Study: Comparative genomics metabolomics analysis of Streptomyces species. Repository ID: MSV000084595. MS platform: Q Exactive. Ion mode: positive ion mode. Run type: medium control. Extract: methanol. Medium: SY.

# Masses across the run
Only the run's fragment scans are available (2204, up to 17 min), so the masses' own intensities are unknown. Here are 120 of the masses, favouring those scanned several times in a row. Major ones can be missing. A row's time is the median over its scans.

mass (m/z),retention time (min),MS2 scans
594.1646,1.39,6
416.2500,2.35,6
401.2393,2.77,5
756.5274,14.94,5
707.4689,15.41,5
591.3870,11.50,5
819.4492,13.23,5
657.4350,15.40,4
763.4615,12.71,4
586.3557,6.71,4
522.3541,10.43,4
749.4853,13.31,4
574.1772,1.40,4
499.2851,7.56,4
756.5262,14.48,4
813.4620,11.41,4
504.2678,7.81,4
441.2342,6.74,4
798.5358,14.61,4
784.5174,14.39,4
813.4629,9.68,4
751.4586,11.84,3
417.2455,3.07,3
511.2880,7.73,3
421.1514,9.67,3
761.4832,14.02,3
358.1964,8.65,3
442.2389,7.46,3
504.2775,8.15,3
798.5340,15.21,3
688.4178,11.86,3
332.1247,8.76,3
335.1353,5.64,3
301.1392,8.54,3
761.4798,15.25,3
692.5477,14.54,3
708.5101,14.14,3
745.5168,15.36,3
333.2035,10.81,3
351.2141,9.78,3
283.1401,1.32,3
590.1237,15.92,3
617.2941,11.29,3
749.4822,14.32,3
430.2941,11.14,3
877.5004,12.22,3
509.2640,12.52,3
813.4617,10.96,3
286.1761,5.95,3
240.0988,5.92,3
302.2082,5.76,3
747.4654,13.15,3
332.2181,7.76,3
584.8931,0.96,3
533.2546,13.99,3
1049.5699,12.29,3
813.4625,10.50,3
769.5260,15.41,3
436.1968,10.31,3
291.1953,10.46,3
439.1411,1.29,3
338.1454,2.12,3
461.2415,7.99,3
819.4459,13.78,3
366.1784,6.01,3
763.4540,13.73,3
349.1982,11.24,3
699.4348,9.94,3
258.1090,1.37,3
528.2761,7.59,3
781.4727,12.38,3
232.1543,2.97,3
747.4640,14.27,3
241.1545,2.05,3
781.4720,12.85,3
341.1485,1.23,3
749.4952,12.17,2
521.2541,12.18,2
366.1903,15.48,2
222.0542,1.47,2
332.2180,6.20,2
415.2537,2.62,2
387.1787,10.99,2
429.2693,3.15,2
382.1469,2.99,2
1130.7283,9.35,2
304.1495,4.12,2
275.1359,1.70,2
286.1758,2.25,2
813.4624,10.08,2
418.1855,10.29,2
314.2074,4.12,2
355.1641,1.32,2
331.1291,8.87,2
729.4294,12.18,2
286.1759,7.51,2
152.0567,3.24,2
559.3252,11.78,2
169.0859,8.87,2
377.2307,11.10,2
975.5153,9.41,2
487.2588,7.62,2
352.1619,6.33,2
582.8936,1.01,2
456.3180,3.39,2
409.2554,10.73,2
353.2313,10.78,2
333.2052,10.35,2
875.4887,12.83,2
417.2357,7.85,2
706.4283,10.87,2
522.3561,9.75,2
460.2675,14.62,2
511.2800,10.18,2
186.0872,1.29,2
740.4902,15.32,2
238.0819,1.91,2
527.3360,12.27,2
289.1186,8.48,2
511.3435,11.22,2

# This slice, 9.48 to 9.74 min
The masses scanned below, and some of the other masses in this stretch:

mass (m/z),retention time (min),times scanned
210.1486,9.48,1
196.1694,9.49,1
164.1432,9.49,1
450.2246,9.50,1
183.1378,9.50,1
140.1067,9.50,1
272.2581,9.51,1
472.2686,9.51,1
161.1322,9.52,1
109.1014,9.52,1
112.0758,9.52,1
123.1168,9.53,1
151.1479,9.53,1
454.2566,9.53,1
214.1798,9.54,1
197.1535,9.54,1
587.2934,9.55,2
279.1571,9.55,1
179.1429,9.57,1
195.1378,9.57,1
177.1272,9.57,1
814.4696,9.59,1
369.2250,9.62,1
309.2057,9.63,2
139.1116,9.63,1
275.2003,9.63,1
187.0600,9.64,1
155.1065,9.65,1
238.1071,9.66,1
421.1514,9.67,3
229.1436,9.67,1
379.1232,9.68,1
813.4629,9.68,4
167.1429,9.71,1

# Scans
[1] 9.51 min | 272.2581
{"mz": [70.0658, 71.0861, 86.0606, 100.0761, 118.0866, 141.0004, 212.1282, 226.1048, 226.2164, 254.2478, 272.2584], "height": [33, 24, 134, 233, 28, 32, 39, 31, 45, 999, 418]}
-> Ion C16H34NO2+, likely [M+H]+ of C16H33NO2; structure open.
Candidates for C16H33NO2 [M+H]+, with the chance of each: CCCCCCCCCCCCN1CCOC(O)C1 (in silico): 11%; something else: 89%
Peak assignments: 86.0606 C4H8NO+ (loss of C12H26O); 100.0761 C5H10NO+ (loss of C11H24O); 226.2164 C14H28NO+ (loss of C2H6O); 254.2478 C16H32NO+ (loss of H2O); 272.2584 C16H34NO2+ (precursor)

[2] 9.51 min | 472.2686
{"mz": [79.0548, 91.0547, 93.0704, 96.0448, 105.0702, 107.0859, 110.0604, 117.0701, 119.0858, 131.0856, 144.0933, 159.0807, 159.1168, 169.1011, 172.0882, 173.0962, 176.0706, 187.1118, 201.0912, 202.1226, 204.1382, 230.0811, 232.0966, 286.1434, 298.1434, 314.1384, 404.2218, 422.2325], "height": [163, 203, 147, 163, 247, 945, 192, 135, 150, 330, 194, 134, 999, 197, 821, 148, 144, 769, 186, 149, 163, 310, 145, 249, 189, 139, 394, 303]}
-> The ion is C27H38NO6+.
Peak assignments: 79.0548 C6H7+; 91.0547 C7H7+; 93.0704 C7H9+; 96.0448 C5H6NO+; 105.0702 C8H9+; 107.0859 C8H11+; 110.0604 C6H8NO+; 117.0701 C9H9+; 119.0858 C9H11+; 131.0856 C10H11+; 144.0933 C11H12+•; 159.0807 C11H11O+; 159.1168 C12H15+; 169.1011 C13H13+; 172.0882 C12H12O+•; 173.0962 C12H13O+; 176.0706 C10H10NO2+; 187.1118 C13H15O+; 201.0912 C13H13O2+; 202.1226 C13H16NO+; 204.1382 C13H18NO+; 230.0811 C13H12NO3+; 232.0966 C13H14NO3+; 286.1434 C17H20NO3+ (loss of C10H18O3); 298.1434 C18H20NO3+ (loss of C9H18O3); 314.1384 C18H20NO4+ (loss of C9H18O2); 404.2218 C26H30NO3+; 422.2325 C26H32NO4+

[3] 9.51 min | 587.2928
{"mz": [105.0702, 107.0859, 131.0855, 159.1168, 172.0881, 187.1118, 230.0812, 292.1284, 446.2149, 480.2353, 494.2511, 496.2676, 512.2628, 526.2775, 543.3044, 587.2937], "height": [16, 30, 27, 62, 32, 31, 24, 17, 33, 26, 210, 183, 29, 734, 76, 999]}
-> Level 3: related to the [M+Na]+ ion of Geldanamycin, COc1c(O)cc2c(O)c1C=C(C)CC(OC)C(O)C(C)C=C(C)C(OC(N)=O)C(OC)C=CC=C(C)C(=O)N2, with +H4 (+4.0313 Da). That gives C29H44N2O9 ([M+Na]+). Suggests four more hydrogens. The scaffold is a hypothesis.
Peak assignments: 105.0702 C8H9+; 107.0859 C8H11+; 131.0855 C10H11+; 159.1168 C12H15+; 187.1118 C13H15O+; 446.2149 C22H33NNaO7+ (loss of C7H11NO2); 494.2511 C27H37NNaO6+ (loss of C2H7NO3); 496.2676 C27H39NNaO6+ (loss of C2H5NO3); 512.2628 C27H39NNaO7+ (loss of C2H5NO2); 526.2775 C28H41NNaO7+ (loss of CH3NO2); 543.3044 C28H44N2NaO7+ (loss of CO2); 587.2937 C29H44N2NaO9+ (precursor)

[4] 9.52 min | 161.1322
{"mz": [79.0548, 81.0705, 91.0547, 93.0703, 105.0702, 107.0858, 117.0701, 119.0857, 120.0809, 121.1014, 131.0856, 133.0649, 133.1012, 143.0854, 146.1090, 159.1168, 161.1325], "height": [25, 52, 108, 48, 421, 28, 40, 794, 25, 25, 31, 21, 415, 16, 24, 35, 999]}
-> The ion is C12H17+.
Peak assignments: 81.0705 C6H9+ (loss of C6H8); 91.0547 C7H7+ (loss of C5H10); 93.0703 C7H9+ (loss of C5H8); 105.0702 C8H9+ (loss of C4H8); 117.0701 C9H9+ (loss of C3H8); 119.0857 C9H11+ (loss of C3H6); 133.1012 C10H13+ (loss of C2H4); 161.1325 C12H17+ (precursor)

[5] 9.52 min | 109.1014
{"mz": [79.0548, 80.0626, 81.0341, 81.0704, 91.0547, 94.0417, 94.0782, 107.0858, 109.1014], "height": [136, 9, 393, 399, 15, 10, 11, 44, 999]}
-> The ion is C8H13+.
Peak assignments: 79.0548 C6H7+ (loss of C2H6); 81.0704 C6H9+ (loss of C2H4); 109.1014 C8H13+ (precursor)

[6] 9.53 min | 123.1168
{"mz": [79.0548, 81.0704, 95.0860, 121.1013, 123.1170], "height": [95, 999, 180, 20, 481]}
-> The ion is C9H15+.
Peak assignments: 79.0548 C6H7+ (loss of C3H8); 81.0704 C6H9+ (loss of C3H6); 95.0860 C7H11+ (loss of C2H4); 123.1170 C9H15+ (precursor)

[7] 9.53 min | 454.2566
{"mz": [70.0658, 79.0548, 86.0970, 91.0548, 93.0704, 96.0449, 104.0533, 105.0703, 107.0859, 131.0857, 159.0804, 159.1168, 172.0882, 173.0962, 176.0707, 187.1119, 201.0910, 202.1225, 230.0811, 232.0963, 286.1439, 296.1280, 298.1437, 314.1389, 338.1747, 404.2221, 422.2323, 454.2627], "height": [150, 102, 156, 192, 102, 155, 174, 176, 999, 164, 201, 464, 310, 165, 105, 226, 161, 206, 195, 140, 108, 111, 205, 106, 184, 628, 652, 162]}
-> Tentative composition C27H36NO5+. Another ion of the same compound would help confirm this.
Peak assignments: 70.0658 C4H8N+; 79.0548 C6H7+; 86.0970 C5H12N+; 91.0548 C7H7+; 93.0704 C7H9+; 96.0449 C5H6NO+; 105.0703 C8H9+; 107.0859 C8H11+; 131.0857 C10H11+; 159.0804 C11H11O+; 159.1168 C12H15+; 172.0882 C12H12O+•; 173.0962 C12H13O+; 176.0707 C10H10NO2+; 187.1119 C13H15O+; 201.0910 C13H13O2+; 202.1225 C13H16NO+; 230.0811 C13H12NO3+; 232.0963 C13H14NO3+; 286.1439 C17H20NO3+ (loss of C10H16O2); 296.1280 C18H18NO3+ (loss of C9H18O2); 298.1437 C18H20NO3+ (loss of C9H16O2); 314.1389 C18H20NO4+ (loss of C9H16O); 338.1747 C21H24NO3+ (loss of C6H12O2); 404.2221 C26H30NO3+; 422.2323 C26H32NO4+ (loss of CH4O); 454.2627 C27H36NO5+ (precursor)

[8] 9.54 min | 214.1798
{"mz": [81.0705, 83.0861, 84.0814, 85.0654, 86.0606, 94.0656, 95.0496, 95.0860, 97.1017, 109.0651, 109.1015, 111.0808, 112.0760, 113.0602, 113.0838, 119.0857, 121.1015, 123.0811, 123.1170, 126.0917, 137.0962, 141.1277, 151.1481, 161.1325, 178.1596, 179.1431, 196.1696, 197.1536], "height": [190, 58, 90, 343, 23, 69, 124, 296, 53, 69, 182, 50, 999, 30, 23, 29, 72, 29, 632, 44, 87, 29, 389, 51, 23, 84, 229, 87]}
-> The ion is C12H24NO2+.
Peak assignments: 81.0705 C6H9+ (loss of C6H15NO2); 83.0861 C6H11+ (loss of C6H13NO2); 84.0814 C5H10N+ (loss of C7H14O2); 85.0654 C5H9O+ (loss of C7H15NO); 94.0656 C6H8N+; 95.0496 C6H7O+; 95.0860 C7H11+ (loss of C5H13NO2); 97.1017 C7H13+ (loss of C5H11NO2); 109.0651 C7H9O+; 109.1015 C8H13+ (loss of C4H11NO2); 111.0808 C7H11O+ (loss of C5H13NO); 112.0760 C6H10NO+ (loss of C6H14O); 121.1015 C9H13+; 123.1170 C9H15+ (loss of C3H9NO2); 126.0917 C7H12NO+ (loss of C5H12O); 137.0962 C9H13O+; 151.1481 C11H19+ (loss of CH5NO2); 161.1325 C12H17+ (loss of 2 H2O + NH3); 179.1431 C12H19O+ (loss of H2O + NH3); 196.1696 C12H22NO+ (loss of H2O); 197.1536 C12H21O2+ (loss of NH3)

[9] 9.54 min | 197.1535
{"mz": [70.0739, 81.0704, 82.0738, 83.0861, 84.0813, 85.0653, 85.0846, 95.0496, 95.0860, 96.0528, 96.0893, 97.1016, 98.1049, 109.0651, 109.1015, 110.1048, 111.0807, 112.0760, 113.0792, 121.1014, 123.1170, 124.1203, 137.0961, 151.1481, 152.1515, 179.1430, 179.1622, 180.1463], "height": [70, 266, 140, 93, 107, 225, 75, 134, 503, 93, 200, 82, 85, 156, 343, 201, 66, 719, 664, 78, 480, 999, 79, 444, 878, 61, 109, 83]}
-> Mass differences fit CH2O2 to 151.1481. Small ions: 151.1481 C11H19+, 137.0961 C9H13O+, 123.1170 C9H15+, 121.1014 C9H13+, 111.0807 C7H11O+, 109.1015 C8H13+, 109.0651 C7H9O+, 97.1016 C7H13+, 95.0860 C7H11+, 95.0496 C6H7O+, 85.0653 C5H9O+, 83.0861 C6H11+, 81.0704 C6H9+.

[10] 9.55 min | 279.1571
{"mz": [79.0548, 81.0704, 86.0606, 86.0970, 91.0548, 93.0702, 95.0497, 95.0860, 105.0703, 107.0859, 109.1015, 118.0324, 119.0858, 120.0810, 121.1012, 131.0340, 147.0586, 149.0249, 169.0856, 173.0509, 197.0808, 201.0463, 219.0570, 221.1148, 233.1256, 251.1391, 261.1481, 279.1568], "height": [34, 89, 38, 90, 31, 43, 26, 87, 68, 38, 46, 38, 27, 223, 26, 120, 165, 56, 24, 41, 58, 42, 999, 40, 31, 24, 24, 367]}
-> Small ions: 120.0810 C8H10N+, 95.0860 C7H11+, 86.0970 C5H12N+, 81.0704 C6H9+. Commonly read as 120.0810 (phenylalanine immonium), though other structures fit.

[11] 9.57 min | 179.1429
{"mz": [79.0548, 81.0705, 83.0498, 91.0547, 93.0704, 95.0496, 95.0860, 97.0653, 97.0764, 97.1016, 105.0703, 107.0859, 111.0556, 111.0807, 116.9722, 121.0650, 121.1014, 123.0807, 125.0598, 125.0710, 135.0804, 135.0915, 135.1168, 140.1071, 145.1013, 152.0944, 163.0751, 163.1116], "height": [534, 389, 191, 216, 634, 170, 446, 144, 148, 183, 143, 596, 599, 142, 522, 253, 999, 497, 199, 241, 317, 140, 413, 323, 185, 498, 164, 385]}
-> Mass differences fit C4H8 to 123.0807, C5H8 to 111.0807. Small ions: 135.1168 C10H15+, 135.0915 C8H11N2+, 135.0804 C9H11O+, 123.0807 C8H11O+, 121.1014 C9H13+, 121.0650 C8H9O+, 111.0807 C7H11O+, 107.0859 C8H11+, 105.0703 C8H9+, 97.1016 C7H13+, 97.0653 C6H9O+, 95.0860 C7H11+, 95.0496 C6H7O+, 93.0704 C7H9+, 91.0547 C7H7+, 83.0498 C5H7O+, 81.0705 C6H9+, 79.0548 C6H7+. Commonly read as 91.0547 (benzyl or tropylium), though other structures fit.

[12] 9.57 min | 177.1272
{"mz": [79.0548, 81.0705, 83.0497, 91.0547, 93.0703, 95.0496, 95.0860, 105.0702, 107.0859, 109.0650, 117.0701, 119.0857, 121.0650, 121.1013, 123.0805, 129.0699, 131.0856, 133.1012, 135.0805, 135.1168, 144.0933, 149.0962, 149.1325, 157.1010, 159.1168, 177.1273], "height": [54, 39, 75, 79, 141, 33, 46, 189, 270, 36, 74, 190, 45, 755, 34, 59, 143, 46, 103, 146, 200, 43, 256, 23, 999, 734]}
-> The ion is C12H17O+.
Peak assignments: 79.0548 C6H7+ (loss of C6H10O); 83.0497 C5H7O+ (loss of C7H10); 91.0547 C7H7+ (loss of C5H10O); 93.0703 C7H9+ (loss of C5H8O); 95.0860 C7H11+ (loss of C5H6O); 105.0702 C8H9+ (loss of C4H8O); 107.0859 C8H11+ (loss of C4H6O); 117.0701 C9H9+ (loss of C3H8O); 119.0857 C9H11+ (loss of C3H6O); 121.0650 C8H9O+ (loss of C4H8); 121.1013 C9H13+ (loss of C3H4O); 129.0699 C10H9+; 131.0856 C10H11+ (loss of C2H6O); 133.1012 C10H13+ (loss of C2H4O); 135.0805 C9H11O+ (loss of C3H6); 135.1168 C10H15+ (loss of C2H2O); 144.0933 C11H12+•; 149.0962 C10H13O+ (loss of C2H4); 149.1325 C11H17+ (loss of CO); 159.1168 C12H15+ (loss of H2O); 177.1273 C12H17O+ (precursor)

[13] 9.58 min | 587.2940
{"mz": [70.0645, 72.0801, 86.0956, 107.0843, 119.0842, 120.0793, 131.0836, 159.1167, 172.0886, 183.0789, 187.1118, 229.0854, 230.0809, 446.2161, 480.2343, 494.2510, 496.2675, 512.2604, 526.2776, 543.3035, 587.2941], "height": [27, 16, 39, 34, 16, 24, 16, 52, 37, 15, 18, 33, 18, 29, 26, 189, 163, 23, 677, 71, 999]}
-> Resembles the [M+Na]+ spectrum of Geldanamycin (COc1c(O)cc2c(O)c1C=C(C)CC(OC)C(O)C(C)C=C(C)C(OC(N)=O)C(OC)C=CC=C(C)C(=O)N2, m/z 583.2626); the precursor differs by +H4. Likely C29H44N2O9, observed as [M+Na]+. The formula is firmer than the structure.
Peak assignments: 159.1167 C12H15+; 187.1118 C13H15O+; 446.2161 C22H33NNaO7+ (loss of C7H11NO2); 494.2510 C27H37NNaO6+ (loss of C2H7NO3); 496.2675 C27H39NNaO6+ (loss of C2H5NO3); 526.2776 C28H41NNaO7+ (loss of CH3NO2); 543.3035 C28H44N2NaO7+ (loss of CO2); 587.2941 C29H44N2NaO9+ (precursor)

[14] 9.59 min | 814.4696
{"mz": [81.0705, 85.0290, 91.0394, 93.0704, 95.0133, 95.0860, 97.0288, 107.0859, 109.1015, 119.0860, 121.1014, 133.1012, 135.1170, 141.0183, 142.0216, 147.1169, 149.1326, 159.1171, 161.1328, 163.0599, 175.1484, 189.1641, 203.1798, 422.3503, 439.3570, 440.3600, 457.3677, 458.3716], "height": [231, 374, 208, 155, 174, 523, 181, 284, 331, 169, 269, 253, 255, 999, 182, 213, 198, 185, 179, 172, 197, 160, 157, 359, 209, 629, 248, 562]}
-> Small ions: 161.1328 C12H17+, 159.1171 C12H15+, 149.1326 C11H17+, 147.1169 C11H15+, 135.1170 C10H15+, 133.1012 C10H13+, 121.1014 C9H13+, 119.0860 C9H11+, 109.1015 C8H13+, 107.0859 C8H11+, 97.0288 C5H5O2+, 95.0860 C7H11+, 95.0133 C5H3O2+, 93.0704 C7H9+, 91.0394 C3H7O3+, 85.0290 C4H5O2+, 81.0705 C6H9+.

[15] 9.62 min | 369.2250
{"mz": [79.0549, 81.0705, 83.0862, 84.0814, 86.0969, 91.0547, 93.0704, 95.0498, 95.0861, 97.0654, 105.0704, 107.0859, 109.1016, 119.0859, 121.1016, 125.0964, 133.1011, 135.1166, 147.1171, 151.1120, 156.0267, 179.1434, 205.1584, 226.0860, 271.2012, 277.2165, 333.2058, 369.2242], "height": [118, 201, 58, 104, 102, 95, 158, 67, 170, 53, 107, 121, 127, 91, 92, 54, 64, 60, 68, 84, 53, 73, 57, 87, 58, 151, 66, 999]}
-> Mass differences fit 2 H2O to 333.2058. Small ions: 151.1120 C10H15O+, 147.1171 C11H15+, 135.1166 C10H15+, 133.1011 C10H13+, 125.0964 C8H13O+, 121.1016 C9H13+, 119.0859 C9H11+, 109.1016 C8H13+, 107.0859 C8H11+, 105.0704 C8H9+, 97.0654 C6H9O+, 95.0861 C7H11+, 95.0498 C6H7O+, 93.0704 C7H9+, 91.0547 C7H7+, 86.0969 C5H12N+, 84.0814 C5H10N+, 83.0862 C6H11+, 81.0705 C6H9+, 79.0549 C6H7+. Commonly read as 91.0547 (benzyl or tropylium), 86.0969 (leucine or isoleucine immonium), 84.0814 (lysine or pipecolate immonium), though other structures fit.

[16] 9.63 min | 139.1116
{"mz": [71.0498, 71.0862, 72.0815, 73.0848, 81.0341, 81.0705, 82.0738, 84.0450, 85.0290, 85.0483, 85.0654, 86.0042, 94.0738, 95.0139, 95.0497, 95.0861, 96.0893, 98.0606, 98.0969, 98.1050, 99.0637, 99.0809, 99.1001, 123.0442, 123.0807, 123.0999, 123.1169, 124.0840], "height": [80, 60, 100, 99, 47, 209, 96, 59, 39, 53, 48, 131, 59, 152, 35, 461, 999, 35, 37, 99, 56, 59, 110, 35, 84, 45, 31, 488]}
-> The ion is C9H15O+. This scan alone may not settle the call. Much of the strong signal is not assigned to this ion.

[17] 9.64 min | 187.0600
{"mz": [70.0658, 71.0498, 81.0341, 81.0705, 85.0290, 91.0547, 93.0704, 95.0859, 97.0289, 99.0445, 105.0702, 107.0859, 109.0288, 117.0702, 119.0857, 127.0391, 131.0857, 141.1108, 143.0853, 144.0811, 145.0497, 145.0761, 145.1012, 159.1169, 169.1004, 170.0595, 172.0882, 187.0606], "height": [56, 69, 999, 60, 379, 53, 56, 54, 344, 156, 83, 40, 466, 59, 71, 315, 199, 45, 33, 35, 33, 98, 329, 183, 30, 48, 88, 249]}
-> The ion is C8H11O5+.
Candidates for C8H12O6 [M+H-H2O]+, with the chance of each: CC(=O)OC1C2OCC(O2)C(O)C1O: 20%; CC(=O)OC1C(O)C2COC(O2)C1O: 18%; something else: 62%
Peak assignments: 71.0498 C4H7O+ (loss of C4H4O4); 81.0341 C5H5O+ (loss of C3H6O4); 81.0705 C6H9+ (loss of C2H2O5); 85.0290 C4H5O2+ (loss of C4H6O3); 91.0547 C7H7+ (loss of CH4O5); 97.0289 C5H5O2+ (loss of C3H6O3); 99.0445 C5H7O2+ (loss of C3H4O3); 109.0288 C6H5O2+ (loss of C2H6O3); 127.0391 C6H7O3+ (loss of C2H4O2); 187.0606 C8H11O5+ (precursor)

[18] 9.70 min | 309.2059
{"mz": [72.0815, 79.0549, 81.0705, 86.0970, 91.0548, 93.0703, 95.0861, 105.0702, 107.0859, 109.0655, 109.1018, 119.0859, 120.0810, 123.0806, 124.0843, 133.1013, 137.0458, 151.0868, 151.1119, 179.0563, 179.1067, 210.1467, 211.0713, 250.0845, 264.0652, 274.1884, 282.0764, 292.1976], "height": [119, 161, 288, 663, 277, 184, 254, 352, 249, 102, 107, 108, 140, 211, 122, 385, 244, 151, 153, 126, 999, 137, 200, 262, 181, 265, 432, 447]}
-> Small ions: 151.1119 C10H15O+, 133.1013 C10H13+, 123.0806 C8H11O+, 120.0810 C8H10N+, 119.0859 C9H11+, 109.1018 C8H13+, 109.0655 C7H9O+, 107.0859 C8H11+, 105.0702 C8H9+, 95.0861 C7H11+, 93.0703 C7H9+, 91.0548 C7H7+, 86.0970 C5H12N+, 81.0705 C6H9+, 79.0549 C6H7+, 72.0815 C4H10N+. Commonly read as 91.0548 (benzyl or tropylium), 86.0970 (leucine or isoleucine immonium), though other structures fit.

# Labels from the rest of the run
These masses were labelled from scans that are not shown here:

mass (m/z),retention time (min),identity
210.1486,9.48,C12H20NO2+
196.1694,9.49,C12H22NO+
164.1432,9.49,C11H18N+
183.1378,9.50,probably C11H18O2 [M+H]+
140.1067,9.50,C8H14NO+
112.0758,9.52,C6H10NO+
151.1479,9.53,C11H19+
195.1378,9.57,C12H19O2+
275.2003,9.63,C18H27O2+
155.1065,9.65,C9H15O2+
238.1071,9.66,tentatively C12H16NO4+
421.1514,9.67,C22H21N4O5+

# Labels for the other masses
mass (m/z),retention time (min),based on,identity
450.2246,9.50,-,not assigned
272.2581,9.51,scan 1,probably C16H33NO2 [M+H]+
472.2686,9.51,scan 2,C27H38NO6+
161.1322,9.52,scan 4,C12H17+
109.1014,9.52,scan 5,C8H13+
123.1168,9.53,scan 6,C9H15+
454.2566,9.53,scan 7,tentatively C27H36NO5+
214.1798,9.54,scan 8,C12H24NO2+
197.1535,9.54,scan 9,not assigned
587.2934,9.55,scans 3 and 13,probably C29H44N2O9 [M+Na]+
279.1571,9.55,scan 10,not assigned
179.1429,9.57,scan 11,not assigned
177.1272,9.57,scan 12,C12H17O+
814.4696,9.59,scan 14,not assigned
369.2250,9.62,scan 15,not assigned
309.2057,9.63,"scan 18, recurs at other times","not assigned (perhaps background, or a peak's tail)"
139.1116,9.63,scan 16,probably C9H15O+ (the spectrum may be mixed)
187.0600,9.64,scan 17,C8H11O5+
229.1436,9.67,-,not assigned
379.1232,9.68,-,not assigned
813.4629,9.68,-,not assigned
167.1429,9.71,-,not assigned